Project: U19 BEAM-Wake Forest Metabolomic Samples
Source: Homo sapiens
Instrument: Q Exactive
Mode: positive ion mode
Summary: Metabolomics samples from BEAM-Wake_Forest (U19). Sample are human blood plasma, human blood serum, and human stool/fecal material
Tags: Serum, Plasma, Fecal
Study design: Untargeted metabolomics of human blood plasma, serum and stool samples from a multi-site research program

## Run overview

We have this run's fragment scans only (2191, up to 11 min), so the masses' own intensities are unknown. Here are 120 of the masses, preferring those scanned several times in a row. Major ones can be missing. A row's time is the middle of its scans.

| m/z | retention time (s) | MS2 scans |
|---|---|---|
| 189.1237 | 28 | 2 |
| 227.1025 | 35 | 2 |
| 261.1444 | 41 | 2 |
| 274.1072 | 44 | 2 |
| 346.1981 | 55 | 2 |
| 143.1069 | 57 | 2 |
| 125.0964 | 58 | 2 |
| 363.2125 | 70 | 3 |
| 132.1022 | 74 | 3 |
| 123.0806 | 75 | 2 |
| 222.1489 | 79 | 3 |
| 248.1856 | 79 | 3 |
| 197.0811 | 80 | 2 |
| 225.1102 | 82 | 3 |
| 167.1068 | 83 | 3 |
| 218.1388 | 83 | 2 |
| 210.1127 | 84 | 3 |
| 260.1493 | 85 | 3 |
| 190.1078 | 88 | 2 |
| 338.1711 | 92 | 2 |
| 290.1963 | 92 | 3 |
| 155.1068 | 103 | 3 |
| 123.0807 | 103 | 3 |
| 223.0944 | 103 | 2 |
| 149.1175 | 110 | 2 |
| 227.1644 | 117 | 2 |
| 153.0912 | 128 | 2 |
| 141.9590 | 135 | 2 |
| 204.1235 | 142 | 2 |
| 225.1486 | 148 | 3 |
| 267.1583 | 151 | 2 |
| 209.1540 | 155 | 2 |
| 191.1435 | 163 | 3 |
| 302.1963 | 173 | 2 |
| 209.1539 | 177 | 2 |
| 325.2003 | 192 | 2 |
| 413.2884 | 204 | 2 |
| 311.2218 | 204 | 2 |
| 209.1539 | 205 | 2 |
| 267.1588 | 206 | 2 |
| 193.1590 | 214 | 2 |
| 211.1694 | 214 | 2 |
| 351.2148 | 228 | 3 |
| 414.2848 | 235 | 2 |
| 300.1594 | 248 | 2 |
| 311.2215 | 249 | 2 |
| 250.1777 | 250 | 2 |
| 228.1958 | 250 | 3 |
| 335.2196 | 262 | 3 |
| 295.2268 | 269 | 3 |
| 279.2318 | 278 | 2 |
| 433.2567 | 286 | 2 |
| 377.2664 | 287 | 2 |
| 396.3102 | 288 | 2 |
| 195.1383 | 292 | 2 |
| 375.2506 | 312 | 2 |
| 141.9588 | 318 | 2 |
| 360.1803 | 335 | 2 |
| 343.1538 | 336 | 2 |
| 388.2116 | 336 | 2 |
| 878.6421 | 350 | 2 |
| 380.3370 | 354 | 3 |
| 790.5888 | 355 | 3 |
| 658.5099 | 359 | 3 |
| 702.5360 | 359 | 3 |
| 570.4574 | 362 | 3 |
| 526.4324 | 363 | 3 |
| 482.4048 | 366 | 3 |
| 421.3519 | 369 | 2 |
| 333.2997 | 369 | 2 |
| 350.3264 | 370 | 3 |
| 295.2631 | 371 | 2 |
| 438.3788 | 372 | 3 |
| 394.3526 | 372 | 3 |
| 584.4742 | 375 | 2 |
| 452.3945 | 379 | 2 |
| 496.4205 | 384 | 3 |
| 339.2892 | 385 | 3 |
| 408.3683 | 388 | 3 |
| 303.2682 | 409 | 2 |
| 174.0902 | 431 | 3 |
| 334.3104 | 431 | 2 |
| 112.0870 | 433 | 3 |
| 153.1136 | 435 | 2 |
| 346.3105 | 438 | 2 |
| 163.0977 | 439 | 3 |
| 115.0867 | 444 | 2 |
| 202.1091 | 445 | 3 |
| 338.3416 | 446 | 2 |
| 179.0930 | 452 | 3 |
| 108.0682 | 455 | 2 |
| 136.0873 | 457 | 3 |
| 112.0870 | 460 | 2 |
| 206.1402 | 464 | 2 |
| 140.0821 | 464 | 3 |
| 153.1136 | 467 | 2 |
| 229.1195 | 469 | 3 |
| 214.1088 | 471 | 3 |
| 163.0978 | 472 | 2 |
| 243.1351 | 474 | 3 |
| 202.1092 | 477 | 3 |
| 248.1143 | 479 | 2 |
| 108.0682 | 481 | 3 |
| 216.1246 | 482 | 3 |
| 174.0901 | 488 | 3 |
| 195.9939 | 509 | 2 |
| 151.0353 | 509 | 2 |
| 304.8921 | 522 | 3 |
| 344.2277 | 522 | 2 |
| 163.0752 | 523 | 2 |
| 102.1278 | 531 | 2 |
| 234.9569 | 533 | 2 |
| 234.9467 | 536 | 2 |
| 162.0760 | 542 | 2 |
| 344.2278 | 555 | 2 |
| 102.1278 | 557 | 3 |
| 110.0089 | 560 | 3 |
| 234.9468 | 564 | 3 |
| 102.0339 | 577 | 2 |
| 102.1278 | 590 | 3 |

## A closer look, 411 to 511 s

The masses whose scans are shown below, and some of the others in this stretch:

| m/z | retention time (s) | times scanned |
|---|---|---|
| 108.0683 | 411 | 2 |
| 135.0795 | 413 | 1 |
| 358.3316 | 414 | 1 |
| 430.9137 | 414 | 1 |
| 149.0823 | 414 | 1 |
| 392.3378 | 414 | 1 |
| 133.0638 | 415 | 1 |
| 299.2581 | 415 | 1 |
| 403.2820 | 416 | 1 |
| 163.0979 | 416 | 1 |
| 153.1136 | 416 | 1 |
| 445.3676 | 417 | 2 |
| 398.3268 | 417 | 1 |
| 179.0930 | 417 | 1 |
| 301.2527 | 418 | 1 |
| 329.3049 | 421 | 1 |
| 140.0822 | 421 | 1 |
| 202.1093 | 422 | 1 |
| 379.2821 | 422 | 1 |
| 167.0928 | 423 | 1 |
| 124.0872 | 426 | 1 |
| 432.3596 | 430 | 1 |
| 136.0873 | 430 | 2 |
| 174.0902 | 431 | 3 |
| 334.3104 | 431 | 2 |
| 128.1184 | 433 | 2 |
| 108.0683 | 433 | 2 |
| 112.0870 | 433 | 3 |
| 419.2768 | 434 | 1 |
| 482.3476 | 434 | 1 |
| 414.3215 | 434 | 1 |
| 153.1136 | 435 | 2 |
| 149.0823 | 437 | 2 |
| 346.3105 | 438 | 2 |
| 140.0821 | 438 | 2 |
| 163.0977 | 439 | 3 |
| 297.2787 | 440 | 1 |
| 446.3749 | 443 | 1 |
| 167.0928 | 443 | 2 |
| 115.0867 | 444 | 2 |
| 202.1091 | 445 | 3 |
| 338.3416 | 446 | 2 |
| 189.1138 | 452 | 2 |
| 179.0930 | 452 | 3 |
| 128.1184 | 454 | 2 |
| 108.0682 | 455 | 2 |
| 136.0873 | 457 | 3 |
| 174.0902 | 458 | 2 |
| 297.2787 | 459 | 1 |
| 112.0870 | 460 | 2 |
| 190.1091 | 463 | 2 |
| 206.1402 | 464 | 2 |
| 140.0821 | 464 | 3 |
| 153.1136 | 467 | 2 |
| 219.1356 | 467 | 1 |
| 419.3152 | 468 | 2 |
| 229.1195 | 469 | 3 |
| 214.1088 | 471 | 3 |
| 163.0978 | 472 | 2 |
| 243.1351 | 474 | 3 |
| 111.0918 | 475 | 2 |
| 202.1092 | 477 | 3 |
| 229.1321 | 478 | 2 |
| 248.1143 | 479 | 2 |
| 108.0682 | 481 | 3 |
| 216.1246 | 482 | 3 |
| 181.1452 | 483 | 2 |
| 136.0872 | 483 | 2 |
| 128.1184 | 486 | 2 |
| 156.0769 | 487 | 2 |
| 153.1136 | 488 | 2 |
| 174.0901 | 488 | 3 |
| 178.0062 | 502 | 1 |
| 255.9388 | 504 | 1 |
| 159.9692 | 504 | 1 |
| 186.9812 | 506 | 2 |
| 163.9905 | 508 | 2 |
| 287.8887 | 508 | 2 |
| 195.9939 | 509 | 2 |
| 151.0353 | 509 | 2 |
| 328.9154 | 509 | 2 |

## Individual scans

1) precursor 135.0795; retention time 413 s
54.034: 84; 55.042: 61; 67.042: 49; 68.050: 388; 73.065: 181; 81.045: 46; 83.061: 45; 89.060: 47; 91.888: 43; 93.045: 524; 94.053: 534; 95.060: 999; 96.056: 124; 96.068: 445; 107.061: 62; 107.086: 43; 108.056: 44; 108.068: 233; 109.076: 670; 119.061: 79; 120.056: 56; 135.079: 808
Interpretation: Mass differences fit HCN to 108.068. Fragments with one fitting formula: 120.056 C6H6N3+, 119.061 C7H7N2+, 107.061 C6H7N2+, 96.056 C4H6N3+, 95.060 C5H7N2+, 93.045 C5H5N2+, 73.065 C4H9O+, 68.050 C4H6N+.

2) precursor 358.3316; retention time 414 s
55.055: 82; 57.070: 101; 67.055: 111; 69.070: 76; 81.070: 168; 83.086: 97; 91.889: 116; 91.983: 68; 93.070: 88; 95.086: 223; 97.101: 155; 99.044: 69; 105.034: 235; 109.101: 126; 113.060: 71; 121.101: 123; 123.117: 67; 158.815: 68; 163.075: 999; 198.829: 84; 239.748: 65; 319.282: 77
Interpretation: Ion C21H44NO3+, likely [M+NH4]+ of C21H40O3; structure open.

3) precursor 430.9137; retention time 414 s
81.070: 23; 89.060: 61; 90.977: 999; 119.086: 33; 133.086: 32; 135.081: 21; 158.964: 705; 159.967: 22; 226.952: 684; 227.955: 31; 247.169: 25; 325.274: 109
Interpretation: Likely salt cluster ion.

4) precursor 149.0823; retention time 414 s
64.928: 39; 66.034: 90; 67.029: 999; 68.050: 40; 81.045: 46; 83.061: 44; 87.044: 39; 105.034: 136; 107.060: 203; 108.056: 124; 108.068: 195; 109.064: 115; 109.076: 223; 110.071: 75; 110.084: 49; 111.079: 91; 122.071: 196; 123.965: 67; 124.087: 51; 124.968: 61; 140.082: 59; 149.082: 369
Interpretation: The ion is C7H9N4+.
Fragment ions:
- 66.034: C4H4N+ (C3H5N3 lost)
- 67.029: C3H3N2+ (C4H6N2 lost)
- 68.050: C4H6N+ (C3H3N3 lost)
- 81.045: C4H5N2+ (C3H4N2 lost)
- 83.061: C4H7N2+ (C3H2N2 lost)
- 107.060: C6H7N2+ (CH2N2 lost)
- 108.056: C5H6N3+ (C2H3N lost)
- 108.068: C6H8N2+•
- 109.064: C5H7N3+•
- 109.076: C6H9N2+ (CN2 lost)
- 110.071: C5H8N3+ (C2HN lost)
- 122.071: C6H8N3+ (HCN lost)
- 149.082: precursor

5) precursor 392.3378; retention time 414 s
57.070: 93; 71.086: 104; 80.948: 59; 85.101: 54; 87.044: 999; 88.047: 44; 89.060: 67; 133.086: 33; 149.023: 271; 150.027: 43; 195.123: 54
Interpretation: Tentatively 2-[2-(2-tridecoxyethoxy)ethoxy]ethyl acetate, CCCCCCCCCCCCCOCCOCCOCCOC(C)=O or a related isomer (C21H42O5, [M+NH4]+).
Fragment ions:
- 57.070: C4H9+
- 71.086: C5H11+
- 85.101: C6H13+
- 87.044: C4H7O2+
- 195.123: C8H19O5+ (C13H27N lost)

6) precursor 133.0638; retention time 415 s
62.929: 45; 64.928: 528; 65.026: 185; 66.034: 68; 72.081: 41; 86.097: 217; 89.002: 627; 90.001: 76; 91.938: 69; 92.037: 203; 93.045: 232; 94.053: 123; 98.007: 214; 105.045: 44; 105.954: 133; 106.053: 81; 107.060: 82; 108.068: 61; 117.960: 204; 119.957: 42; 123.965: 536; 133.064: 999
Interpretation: Mass differences fit HCN to 106.053. Fragments with one fitting formula: 105.045 C6H5N2+, 93.045 C5H5N2+, 86.097 C5H12N+, 72.081 C4H10N+, 66.034 C4H4N+.

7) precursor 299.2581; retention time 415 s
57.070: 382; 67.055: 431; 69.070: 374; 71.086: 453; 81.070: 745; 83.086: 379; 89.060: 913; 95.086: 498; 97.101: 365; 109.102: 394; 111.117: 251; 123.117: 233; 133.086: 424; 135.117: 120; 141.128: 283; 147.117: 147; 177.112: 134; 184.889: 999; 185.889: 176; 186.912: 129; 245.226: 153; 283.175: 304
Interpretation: Ion C18H35O3+, likely [M+H]+ of C18H34O3; structure open.
Fragment ions:
- 57.070: C4H9+
- 67.055: C5H7+
- 69.070: C5H9+
- 71.086: C5H11+
- 81.070: C6H9+
- 83.086: C6H11+
- 95.086: C7H11+
- 97.101: C7H13+
- 109.102: C8H13+ (C10H22O3 lost)
- 111.117: C8H15+ (C10H20O3 lost)
- 123.117: C9H15+ (C9H20O3 lost)
- 135.117: C10H15+
- 141.128: C9H17O+ (C9H18O2 lost)
- 147.117: C11H15+
- 245.226: C18H29+ (3 H2O lost)
Structure candidates for C18H34O3 [M+H]+, most likely first:
- FA 18:1+1O, CCCCCCCCC1OC1CCCCCCCC(=O)O (0.06)
- 10-Oxooctadecanoic acid, CCCCCCCCC(=O)CCCCCCCCC(=O)O (0.04)
- none of these (0.90)

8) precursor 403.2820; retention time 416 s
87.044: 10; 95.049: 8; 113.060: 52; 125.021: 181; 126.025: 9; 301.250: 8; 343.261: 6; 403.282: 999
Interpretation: Ion C23H40NaO4+, likely [M+Na]+ of C23H40O4; structure open.
Fragment ions:
- 87.044: C4H7O2+
- 95.049: C6H7O+
- 113.060: C6H9O2+
- 125.021: C4H6NaO3+
- 301.250: C19H34NaO+ (C4H6O3 lost)
- 403.282: precursor
Structure candidates for C23H40O4 [M+Na]+, most likely first:
- Persin, CCCCCC=CCC=CCCCCCCCC(=O)CC(O)COC(C)=O (0.34)
- CCC=CC(CC)CC(=CC1(CC)CC(CC)C(CC(=O)OC)OO1)CC (0.03)
- none of these (0.63)

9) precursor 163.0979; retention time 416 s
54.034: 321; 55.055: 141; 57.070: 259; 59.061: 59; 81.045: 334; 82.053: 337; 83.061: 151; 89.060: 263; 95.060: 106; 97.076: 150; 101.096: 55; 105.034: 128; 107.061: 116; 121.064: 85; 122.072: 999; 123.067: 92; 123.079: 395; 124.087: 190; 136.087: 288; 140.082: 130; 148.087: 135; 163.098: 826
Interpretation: The ion is C8H11N4+.
Fragment ions:
- 54.034: C3H4N+ (C5H7N3 lost)
- 55.055: C4H7+ (C4H4N4 lost)
- 57.070: C4H9+ (C4H2N4 lost)
- 59.061: C2H7N2+ (C6H4N2 lost)
- 81.045: C4H5N2+ (C4H6N2 lost)
- 83.061: C4H7N2+ (C4H4N2 lost)
- 95.060: C5H7N2+ (C3H4N2 lost)
- 97.076: C5H9N2+ (C3H2N2 lost)
- 107.061: C6H7N2+ (C2H4N2 lost)
- 122.072: C6H8N3+ (C2H3N lost)
- 123.067: C5H7N4+ (C3H4 lost)
- 123.079: C6H9N3+•
- 124.087: C6H10N3+ (C2HN lost)
- 136.087: C7H10N3+ (HCN lost)
- 163.098: precursor

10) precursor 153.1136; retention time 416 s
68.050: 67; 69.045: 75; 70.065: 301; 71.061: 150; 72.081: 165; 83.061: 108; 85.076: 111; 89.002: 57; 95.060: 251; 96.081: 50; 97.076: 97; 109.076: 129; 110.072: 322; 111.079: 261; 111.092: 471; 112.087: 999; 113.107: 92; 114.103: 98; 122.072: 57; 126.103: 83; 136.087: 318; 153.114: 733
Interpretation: The ion is C7H13N4+.
Fragment ions:
- 68.050: C4H6N+ (C3H7N3 lost)
- 69.045: C3H5N2+ (C4H8N2 lost)
- 70.065: C4H8N+ (C3H5N3 lost)
- 71.061: C3H7N2+ (C4H6N2 lost)
- 72.081: C4H10N+ (C3H3N3 lost)
- 83.061: C4H7N2+ (C3H6N2 lost)
- 85.076: C4H9N2+ (C3H4N2 lost)
- 95.060: C5H7N2+ (C2H6N2 lost)
- 96.081: C6H10N+ (CH3N3 lost)
- 97.076: C5H9N2+ (C2H4N2 lost)
- 109.076: C6H9N2+ (CH4N2 lost)
- 110.072: C5H8N3+ (C2H5N lost)
- 111.092: C6H11N2+ (CH2N2 lost)
- 112.087: C5H10N3+ (C2H3N lost)
- 113.107: C6H13N2+ (CN2 lost)
- 114.103: C5H12N3+ (C2HN lost)
- 122.072: C6H8N3+ (CH5N lost)
- 126.103: C6H12N3+ (HCN lost)
- 136.087: C7H10N3+ (NH3 lost)
- 153.114: precursor

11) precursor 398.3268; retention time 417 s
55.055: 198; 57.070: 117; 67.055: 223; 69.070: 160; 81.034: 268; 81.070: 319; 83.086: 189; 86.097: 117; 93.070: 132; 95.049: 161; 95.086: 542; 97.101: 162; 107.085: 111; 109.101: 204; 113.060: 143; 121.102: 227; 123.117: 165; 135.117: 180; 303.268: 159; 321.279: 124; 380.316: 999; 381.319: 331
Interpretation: Elutes with scan 8, and together they fit one molecule, C23H40O4, as [M+Na]+ there and [M+NH4]+ here. The ion is then C23H44NO4+.
Fragment ions:
- 55.055: C4H7+
- 57.070: C4H9+
- 67.055: C5H7+
- 69.070: C5H9+
- 81.034: C5H5O+
- 81.070: C6H9+
- 83.086: C6H11+
- 86.097: C5H12N+
- 93.070: C7H9+
- 95.049: C6H7O+
- 95.086: C7H11+
- 97.101: C7H13+
- 107.085: C8H11+
- 109.101: C8H13+
- 113.060: C6H9O2+
- 121.102: C9H13+
- 123.117: C9H15+
- 135.117: C10H15+
- 303.268: C21H35O+
- 321.279: C21H37O2+ (C2H7NO2 lost)
- 380.316: C23H42NO3+ (H2O lost)

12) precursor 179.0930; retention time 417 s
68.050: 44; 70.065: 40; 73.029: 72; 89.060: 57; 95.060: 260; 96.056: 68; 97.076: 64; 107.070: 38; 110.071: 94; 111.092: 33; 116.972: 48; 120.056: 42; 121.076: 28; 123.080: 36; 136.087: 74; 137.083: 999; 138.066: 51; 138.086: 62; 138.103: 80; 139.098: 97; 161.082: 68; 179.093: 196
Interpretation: The ion is C8H11N4O+.
Fragment ions:
- 68.050: C4H6N+ (C4H5N3O lost)
- 70.065: C4H8N+ (C4H3N3O lost)
- 95.060: C5H7N2+ (C3H4N2O lost)
- 96.056: C4H6N3+ (C4H5NO lost)
- 97.076: C5H9N2+ (C3H2N2O lost)
- 110.071: C5H8N3+ (C3H3NO lost)
- 120.056: C6H6N3+ (C2H5NO lost)
- 136.087: C7H10N3+ (HNCO lost)
- 137.083: C6H9N4+ (C2H2O lost)
- 138.066: C6H8N3O+ (C2H3N lost)
- 161.082: C8H9N4+ (H2O lost)
- 179.093: precursor

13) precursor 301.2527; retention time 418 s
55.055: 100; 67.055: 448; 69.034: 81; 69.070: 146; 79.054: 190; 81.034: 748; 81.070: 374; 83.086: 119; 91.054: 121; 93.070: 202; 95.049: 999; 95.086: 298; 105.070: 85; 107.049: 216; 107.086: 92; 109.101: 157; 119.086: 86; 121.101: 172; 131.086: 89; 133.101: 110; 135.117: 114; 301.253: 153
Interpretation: The ion is C21H33O+.
Fragment ions:
- 55.055: C4H7+
- 67.055: C5H7+
- 69.034: C4H5O+
- 69.070: C5H9+
- 79.054: C6H7+
- 81.034: C5H5O+
- 81.070: C6H9+
- 83.086: C6H11+
- 91.054: C7H7+
- 93.070: C7H9+
- 95.049: C6H7O+
- 95.086: C7H11+
- 105.070: C8H9+ (C13H24O lost)
- 107.049: C7H7O+ (C14H26 lost)
- 107.086: C8H11+ (C13H22O lost)
- 109.101: C8H13+ (C13H20O lost)
- 119.086: C9H11+ (C12H22O lost)
- 121.101: C9H13+ (C12H20O lost)
- 131.086: C10H11+ (C11H22O lost)
- 133.101: C10H13+ (C11H20O lost)
- 135.117: C10H15+ (C11H18O lost)
- 301.253: precursor

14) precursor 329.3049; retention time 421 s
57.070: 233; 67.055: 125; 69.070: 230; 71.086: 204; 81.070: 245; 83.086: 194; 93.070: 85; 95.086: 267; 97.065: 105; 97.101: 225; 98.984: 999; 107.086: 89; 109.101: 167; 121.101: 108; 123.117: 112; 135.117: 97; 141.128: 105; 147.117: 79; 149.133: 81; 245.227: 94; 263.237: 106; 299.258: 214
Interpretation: Ion C20H41O3+, likely [M+H]+ of C20H40O3; structure open.
Fragment ions:
- 57.070: C4H9+
- 67.055: C5H7+
- 69.070: C5H9+
- 71.086: C5H11+
- 81.070: C6H9+
- 83.086: C6H11+
- 93.070: C7H9+
- 95.086: C7H11+
- 97.065: C6H9O+
- 97.101: C7H13+
- 107.086: C8H11+
- 109.101: C8H13+
- 121.101: C9H13+
- 123.117: C9H15+
- 135.117: C10H15+
- 141.128: C9H17O+ (C11H24O2 lost)
- 147.117: C11H15+
- 149.133: C11H17+
- 245.227: C18H29+
- 263.237: C18H31O+
- 299.258: C18H35O3+ (C2H6 lost)

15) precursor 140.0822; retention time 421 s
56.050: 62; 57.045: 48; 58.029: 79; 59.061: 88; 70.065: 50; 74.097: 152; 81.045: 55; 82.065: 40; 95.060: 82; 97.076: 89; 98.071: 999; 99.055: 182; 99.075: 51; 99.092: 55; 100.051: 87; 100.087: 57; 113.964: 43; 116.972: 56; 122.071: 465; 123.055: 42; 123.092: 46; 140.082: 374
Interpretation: The ion is C6H10N3O+.
Fragment ions:
- 56.050: C3H6N+ (C3H4N2O lost)
- 57.045: C2H5N2+ (C4H5NO lost)
- 58.029: C2H4NO+ (C4H6N2 lost)
- 59.061: C2H7N2+ (C4H3NO lost)
- 70.065: C4H8N+ (C2H2N2O lost)
- 81.045: C4H5N2+ (C2H5NO lost)
- 82.065: C5H8N+ (CH2N2O lost)
- 95.060: C5H7N2+ (CH3NO lost)
- 97.076: C5H9N2+ (HNCO lost)
- 98.071: C4H8N3+ (C2H2O lost)
- 99.055: C4H7N2O+ (C2H3N lost)
- 100.051: C3H6N3O+ (C3H4 lost)
- 122.071: C6H8N3+ (H2O lost)
- 123.055: C6H7N2O+ (NH3 lost)
- 140.082: precursor

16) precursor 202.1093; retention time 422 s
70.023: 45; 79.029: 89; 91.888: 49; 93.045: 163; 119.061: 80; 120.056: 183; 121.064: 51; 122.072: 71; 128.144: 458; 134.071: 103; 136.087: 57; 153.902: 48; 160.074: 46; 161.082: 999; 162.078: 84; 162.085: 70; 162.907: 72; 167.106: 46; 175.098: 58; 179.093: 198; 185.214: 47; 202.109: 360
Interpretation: The ion is C10H12N5+.
Fragment ions:
- 79.029: C4H3N2+ (C6H9N3 lost)
- 93.045: C5H5N2+ (C5H7N3 lost)
- 119.061: C7H7N2+ (C3H5N3 lost)
- 120.056: C6H6N3+ (C4H6N2 lost)
- 122.072: C6H8N3+ (C4H4N2 lost)
- 134.071: C7H8N3+ (C3H4N2 lost)
- 136.087: C7H10N3+ (C3H2N2 lost)
- 161.082: C8H9N4+ (C2H3N lost)
- 162.078: C7H8N5+ (C3H4 lost)
- 175.098: C9H11N4+ (HCN lost)
- 202.109: precursor

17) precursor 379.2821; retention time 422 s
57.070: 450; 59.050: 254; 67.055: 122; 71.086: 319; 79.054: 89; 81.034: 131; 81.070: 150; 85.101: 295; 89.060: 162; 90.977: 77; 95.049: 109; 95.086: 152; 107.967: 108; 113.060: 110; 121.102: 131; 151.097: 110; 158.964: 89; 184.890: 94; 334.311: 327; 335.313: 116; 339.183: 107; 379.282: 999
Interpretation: Fragments with one fitting formula: 151.097 C6H15O4+, 121.102 C9H13+, 113.060 C6H9O2+, 95.086 C7H11+, 95.049 C6H7O+, 89.060 C4H9O2+, 85.101 C6H13+, 81.070 C6H9+, 81.034 C5H5O+, 79.054 C6H7+, 71.086 C5H11+, 67.055 C5H7+, 59.050 C3H7O+, 57.070 C4H9+.

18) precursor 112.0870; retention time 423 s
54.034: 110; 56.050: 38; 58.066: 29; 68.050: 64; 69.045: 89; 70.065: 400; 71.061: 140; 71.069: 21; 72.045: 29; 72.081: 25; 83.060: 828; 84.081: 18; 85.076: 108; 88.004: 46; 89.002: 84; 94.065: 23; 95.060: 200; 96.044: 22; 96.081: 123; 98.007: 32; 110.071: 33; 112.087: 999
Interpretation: Ion C5H10N3+, likely [M+H]+ of C5H9N3; structure open.
Fragment ions:
- 54.034: C3H4N+ (C2H6N2 lost)
- 56.050: C3H6N+ (C2H4N2 lost)
- 68.050: C4H6N+ (CH4N2 lost)
- 69.045: C3H5N2+ (C2H5N lost)
- 70.065: C4H8N+ (CH2N2 lost)
- 71.061: C3H7N2+ (C2H3N lost)
- 83.060: C4H7N2+ (CH3N lost)
- 85.076: C4H9N2+ (HCN lost)
- 95.060: C5H7N2+ (NH3 lost)
- 112.087: precursor

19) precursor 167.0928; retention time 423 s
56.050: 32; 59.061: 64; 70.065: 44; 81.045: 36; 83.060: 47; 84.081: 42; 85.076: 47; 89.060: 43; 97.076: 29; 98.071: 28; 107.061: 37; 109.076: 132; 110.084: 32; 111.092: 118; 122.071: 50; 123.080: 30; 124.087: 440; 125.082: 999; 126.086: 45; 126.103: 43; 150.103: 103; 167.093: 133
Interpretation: The ion is C7H11N4O+. Class: Organonitrogen compounds.
Fragment ions:
- 59.061: C2H7N2+ (C5H4N2O lost)
- 70.065: C4H8N+ (C3H3N3O lost)
- 83.060: C4H7N2+ (C3H4N2O lost)
- 84.081: C5H10N+ (C2HN3O lost)
- 85.076: C4H9N2+ (C3H2N2O lost)
- 109.076: C6H9N2+ (CH2N2O lost)
- 111.092: C6H11N2+ (CN2O lost)
- 122.071: C6H8N3+ (CH3NO lost)
- 124.087: C6H10N3+ (HNCO lost)
- 125.082: C5H9N4+ (C2H2O lost)
- 167.093: precursor

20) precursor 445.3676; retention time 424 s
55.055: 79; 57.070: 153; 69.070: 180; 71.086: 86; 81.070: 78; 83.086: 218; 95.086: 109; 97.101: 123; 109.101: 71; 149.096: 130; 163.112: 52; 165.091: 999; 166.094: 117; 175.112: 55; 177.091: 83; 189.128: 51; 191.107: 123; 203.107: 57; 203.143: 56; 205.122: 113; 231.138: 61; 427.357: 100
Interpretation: The ion is C29H49O3+. Class: Prenol lipids.
Fragment ions:
- 55.055: C4H7+
- 57.070: C4H9+
- 69.070: C5H9+
- 71.086: C5H11+
- 81.070: C6H9+
- 83.086: C6H11+
- 95.086: C7H11+
- 97.101: C7H13+
- 109.101: C8H13+
- 149.096: C10H13O+
- 163.112: C11H15O+
- 165.091: C10H13O2+
- 175.112: C12H15O+
- 177.091: C11H13O2+
- 189.128: C13H17O+
- 191.107: C12H15O2+
- 203.107: C13H15O2+
- 203.143: C14H19O+
- 205.122: C13H17O2+
- 231.138: C15H19O2+
- 427.357: C29H47O2+ (H2O lost)

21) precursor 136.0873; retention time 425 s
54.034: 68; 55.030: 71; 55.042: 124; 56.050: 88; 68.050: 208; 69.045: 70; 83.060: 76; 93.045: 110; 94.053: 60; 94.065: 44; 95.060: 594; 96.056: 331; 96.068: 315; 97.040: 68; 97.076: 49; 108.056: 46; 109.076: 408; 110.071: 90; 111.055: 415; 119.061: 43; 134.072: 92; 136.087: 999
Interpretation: The ion is C7H10N3+.
Fragment ions:
- 54.034: C3H4N+ (C4H6N2 lost)
- 55.030: C2H3N2+ (C5H7N lost)
- 56.050: C3H6N+ (C4H4N2 lost)
- 68.050: C4H6N+ (C3H4N2 lost)
- 69.045: C3H5N2+ (C4H5N lost)
- 83.060: C4H7N2+ (C3H3N lost)
- 93.045: C5H5N2+ (C2H5N lost)
- 94.053: C5H6N2+•
- 94.065: C6H8N+ (CH2N2 lost)
- 95.060: C5H7N2+ (C2H3N lost)
- 96.056: C4H6N3+ (C3H4 lost)
- 97.076: C5H9N2+ (C2HN lost)
- 108.056: C5H6N3+ (C2H4 lost)
- 109.076: C6H9N2+ (HCN lost)
- 110.071: C5H8N3+ (C2H2 lost)
- 119.061: C7H7N2+ (NH3 lost)
- 136.087: precursor

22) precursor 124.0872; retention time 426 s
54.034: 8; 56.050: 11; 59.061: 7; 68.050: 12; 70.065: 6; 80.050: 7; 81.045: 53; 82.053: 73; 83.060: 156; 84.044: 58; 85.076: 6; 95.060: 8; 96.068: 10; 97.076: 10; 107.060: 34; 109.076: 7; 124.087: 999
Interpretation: The ion is C6H10N3+.
Fragment ions:
- 54.034: C3H4N+ (C3H6N2 lost)
- 56.050: C3H6N+ (C3H4N2 lost)
- 59.061: C2H7N2+ (C4H3N lost)
- 68.050: C4H6N+ (C2H4N2 lost)
- 70.065: C4H8N+ (C2H2N2 lost)
- 80.050: C5H6N+ (CH4N2 lost)
- 81.045: C4H5N2+ (C2H5N lost)
- 83.060: C4H7N2+ (C2H3N lost)
- 95.060: C5H7N2+ (CH3N lost)
- 97.076: C5H9N2+ (HCN lost)
- 107.060: C6H7N2+ (NH3 lost)
- 124.087: precursor

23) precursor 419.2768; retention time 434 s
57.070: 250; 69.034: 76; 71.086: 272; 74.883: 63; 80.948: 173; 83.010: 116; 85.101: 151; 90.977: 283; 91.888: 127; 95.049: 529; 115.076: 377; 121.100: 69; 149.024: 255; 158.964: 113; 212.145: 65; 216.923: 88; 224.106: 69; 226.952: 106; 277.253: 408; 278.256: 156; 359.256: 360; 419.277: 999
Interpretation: Mass differences fit C2H4O2 to 359.256. Fragments with one fitting formula: 115.076 C6H11O2+, 95.049 C6H7O+, 85.101 C6H13+, 71.086 C5H11+, 69.034 C4H5O+, 57.070 C4H9+.

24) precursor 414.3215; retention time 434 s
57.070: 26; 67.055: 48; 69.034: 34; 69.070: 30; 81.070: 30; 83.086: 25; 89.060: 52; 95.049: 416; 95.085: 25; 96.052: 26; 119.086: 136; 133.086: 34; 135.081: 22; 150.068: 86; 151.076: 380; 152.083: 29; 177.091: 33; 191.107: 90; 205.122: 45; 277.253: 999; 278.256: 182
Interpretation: Ion formula probably C23H44NO5+.
Fragment ions:
- 67.055: C5H7+
- 95.049: C6H7O+
- 119.086: C9H11+
- 151.076: C9H11O2+
- 191.107: C12H15O2+
- 205.122: C13H17O2+
- 277.253: C19H33O+ (C4H11NO4 lost)

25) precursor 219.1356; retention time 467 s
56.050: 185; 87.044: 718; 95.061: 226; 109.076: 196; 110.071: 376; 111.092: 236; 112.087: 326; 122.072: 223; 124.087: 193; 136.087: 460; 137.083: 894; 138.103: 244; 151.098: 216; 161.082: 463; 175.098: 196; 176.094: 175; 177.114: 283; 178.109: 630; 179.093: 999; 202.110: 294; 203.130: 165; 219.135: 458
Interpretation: The ion is C10H15N6+.
Fragment ions:
- 56.050: C3H6N+ (C7H9N5 lost)
- 95.061: C5H7N2+ (C5H8N4 lost)
- 109.076: C6H9N2+ (C4H6N4 lost)
- 110.071: C5H8N3+ (C5H7N3 lost)
- 111.092: C6H11N2+ (C4H4N4 lost)
- 112.087: C5H10N3+ (C5H5N3 lost)
- 122.072: C6H8N3+ (C4H7N3 lost)
- 124.087: C6H10N3+ (C4H5N3 lost)
- 136.087: C7H10N3+ (C3H5N3 lost)
- 137.083: C6H9N4+ (C4H6N2 lost)
- 138.103: C7H12N3+ (C3H3N3 lost)
- 151.098: C7H11N4+ (C3H4N2 lost)
- 161.082: C8H9N4+ (C2H6N2 lost)
- 175.098: C9H11N4+ (CH4N2 lost)
- 176.094: C8H10N5+ (C2H5N lost)
- 178.109: C8H12N5+ (C2H3N lost)
- 202.110: C10H12N5+ (NH3 lost)
- 219.135: precursor

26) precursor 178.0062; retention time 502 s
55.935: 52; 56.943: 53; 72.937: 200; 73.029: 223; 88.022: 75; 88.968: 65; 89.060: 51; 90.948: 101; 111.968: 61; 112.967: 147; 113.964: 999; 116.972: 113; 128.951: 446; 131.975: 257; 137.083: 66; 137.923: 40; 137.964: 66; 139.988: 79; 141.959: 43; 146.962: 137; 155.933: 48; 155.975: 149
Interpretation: Likely inorganic or metal-containing ion.

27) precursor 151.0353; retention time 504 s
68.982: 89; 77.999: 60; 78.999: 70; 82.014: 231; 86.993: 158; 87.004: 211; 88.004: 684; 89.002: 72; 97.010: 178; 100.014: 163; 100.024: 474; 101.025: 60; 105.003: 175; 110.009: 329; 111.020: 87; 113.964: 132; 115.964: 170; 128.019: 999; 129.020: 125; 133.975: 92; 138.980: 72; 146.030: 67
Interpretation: Probably not a sample metabolite as such: magnesium adduct ion, MgC5H7N2O2+. A better scan would help confirm this.

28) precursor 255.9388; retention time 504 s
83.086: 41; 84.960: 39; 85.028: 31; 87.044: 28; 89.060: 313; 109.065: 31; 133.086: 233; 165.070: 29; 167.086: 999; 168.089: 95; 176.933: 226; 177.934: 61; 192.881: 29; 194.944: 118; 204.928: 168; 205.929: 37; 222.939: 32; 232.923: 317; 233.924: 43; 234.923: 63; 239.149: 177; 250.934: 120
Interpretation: Not annotated.

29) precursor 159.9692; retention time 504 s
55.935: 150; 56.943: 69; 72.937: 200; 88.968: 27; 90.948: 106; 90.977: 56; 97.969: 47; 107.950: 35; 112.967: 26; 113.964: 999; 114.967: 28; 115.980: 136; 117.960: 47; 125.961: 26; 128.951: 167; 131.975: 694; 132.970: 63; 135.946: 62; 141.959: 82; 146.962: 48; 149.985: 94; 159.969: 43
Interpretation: Likely inorganic or metal-containing ion.

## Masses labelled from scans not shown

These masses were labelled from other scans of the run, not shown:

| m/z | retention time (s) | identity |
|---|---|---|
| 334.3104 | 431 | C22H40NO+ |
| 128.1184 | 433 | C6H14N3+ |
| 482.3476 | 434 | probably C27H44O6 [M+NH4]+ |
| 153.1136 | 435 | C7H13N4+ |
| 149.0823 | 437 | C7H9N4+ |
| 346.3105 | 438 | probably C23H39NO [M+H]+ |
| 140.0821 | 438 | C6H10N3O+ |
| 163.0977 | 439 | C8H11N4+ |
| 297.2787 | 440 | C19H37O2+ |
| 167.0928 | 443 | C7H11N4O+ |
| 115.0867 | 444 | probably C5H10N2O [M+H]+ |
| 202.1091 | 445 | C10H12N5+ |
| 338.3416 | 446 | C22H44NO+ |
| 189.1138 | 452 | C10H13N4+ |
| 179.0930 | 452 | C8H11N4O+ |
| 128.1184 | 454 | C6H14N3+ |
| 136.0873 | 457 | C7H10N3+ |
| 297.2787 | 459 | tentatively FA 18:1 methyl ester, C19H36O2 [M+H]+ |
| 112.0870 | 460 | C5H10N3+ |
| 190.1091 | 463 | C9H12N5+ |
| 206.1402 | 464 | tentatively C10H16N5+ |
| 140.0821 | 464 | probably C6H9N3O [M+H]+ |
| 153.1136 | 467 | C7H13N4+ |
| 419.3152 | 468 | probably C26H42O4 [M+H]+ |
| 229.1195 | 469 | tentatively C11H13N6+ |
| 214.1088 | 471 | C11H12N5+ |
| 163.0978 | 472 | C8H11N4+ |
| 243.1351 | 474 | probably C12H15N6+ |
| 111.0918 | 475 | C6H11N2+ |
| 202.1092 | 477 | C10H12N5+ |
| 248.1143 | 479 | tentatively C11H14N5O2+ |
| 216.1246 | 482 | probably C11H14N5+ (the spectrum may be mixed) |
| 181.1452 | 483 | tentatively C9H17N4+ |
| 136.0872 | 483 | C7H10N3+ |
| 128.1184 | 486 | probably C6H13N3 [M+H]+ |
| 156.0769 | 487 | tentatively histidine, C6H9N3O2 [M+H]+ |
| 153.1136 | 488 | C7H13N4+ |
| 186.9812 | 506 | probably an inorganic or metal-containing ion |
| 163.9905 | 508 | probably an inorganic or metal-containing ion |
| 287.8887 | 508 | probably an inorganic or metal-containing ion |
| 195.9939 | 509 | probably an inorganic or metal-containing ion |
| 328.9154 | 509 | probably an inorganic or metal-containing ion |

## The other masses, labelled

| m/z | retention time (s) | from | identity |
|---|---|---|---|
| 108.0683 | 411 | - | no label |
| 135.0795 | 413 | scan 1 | no label |
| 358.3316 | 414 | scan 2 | probably C21H40O3 [M+NH4]+ |
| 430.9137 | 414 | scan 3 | probably a salt cluster ion |
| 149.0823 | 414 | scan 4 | C7H9N4+ |
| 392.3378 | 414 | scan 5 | tentatively 2-[2-(2-tridecoxyethoxy)ethoxy]ethyl acetate or an isomer, C21H42O5 [M+NH4]+, usually a lab contaminant |
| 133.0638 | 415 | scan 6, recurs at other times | no label (perhaps background, or a peak's tail) |
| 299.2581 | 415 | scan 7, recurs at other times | probably C18H34O3 [M+H]+ (perhaps background, or a peak's tail) |
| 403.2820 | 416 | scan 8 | probably C23H40O4 [M+Na]+ |
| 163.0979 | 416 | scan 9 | C8H11N4+ |
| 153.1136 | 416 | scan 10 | C7H13N4+ |
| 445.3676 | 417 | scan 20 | C29H49O3+ |
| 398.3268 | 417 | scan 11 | C23H44NO4+ |
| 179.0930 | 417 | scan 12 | C8H11N4O+ |
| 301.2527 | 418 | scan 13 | C21H33O+ |
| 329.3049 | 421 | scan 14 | probably C20H40O3 [M+H]+ |
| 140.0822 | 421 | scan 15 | C6H10N3O+ |
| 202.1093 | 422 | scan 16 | C10H12N5+ |
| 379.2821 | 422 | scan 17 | no label |
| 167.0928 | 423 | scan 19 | C7H11N4O+ |
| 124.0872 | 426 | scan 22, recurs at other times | C6H10N3+ (perhaps background, or a peak's tail) |
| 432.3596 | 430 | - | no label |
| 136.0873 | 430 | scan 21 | C7H10N3+ |
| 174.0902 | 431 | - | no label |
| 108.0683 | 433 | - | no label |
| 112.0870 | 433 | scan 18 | probably C5H9N3 [M+H]+ |
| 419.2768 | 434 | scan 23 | no label |
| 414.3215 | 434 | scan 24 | tentatively C23H44NO5+ |
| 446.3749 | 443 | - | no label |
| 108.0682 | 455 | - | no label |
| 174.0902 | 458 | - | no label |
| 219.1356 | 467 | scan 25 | C10H15N6+ |
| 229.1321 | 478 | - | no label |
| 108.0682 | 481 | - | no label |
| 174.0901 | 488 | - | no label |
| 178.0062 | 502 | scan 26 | probably an inorganic or metal-containing ion |
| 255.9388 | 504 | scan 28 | no label |
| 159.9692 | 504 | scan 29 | probably an inorganic or metal-containing ion |
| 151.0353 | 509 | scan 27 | probably a magnesium adduct ion |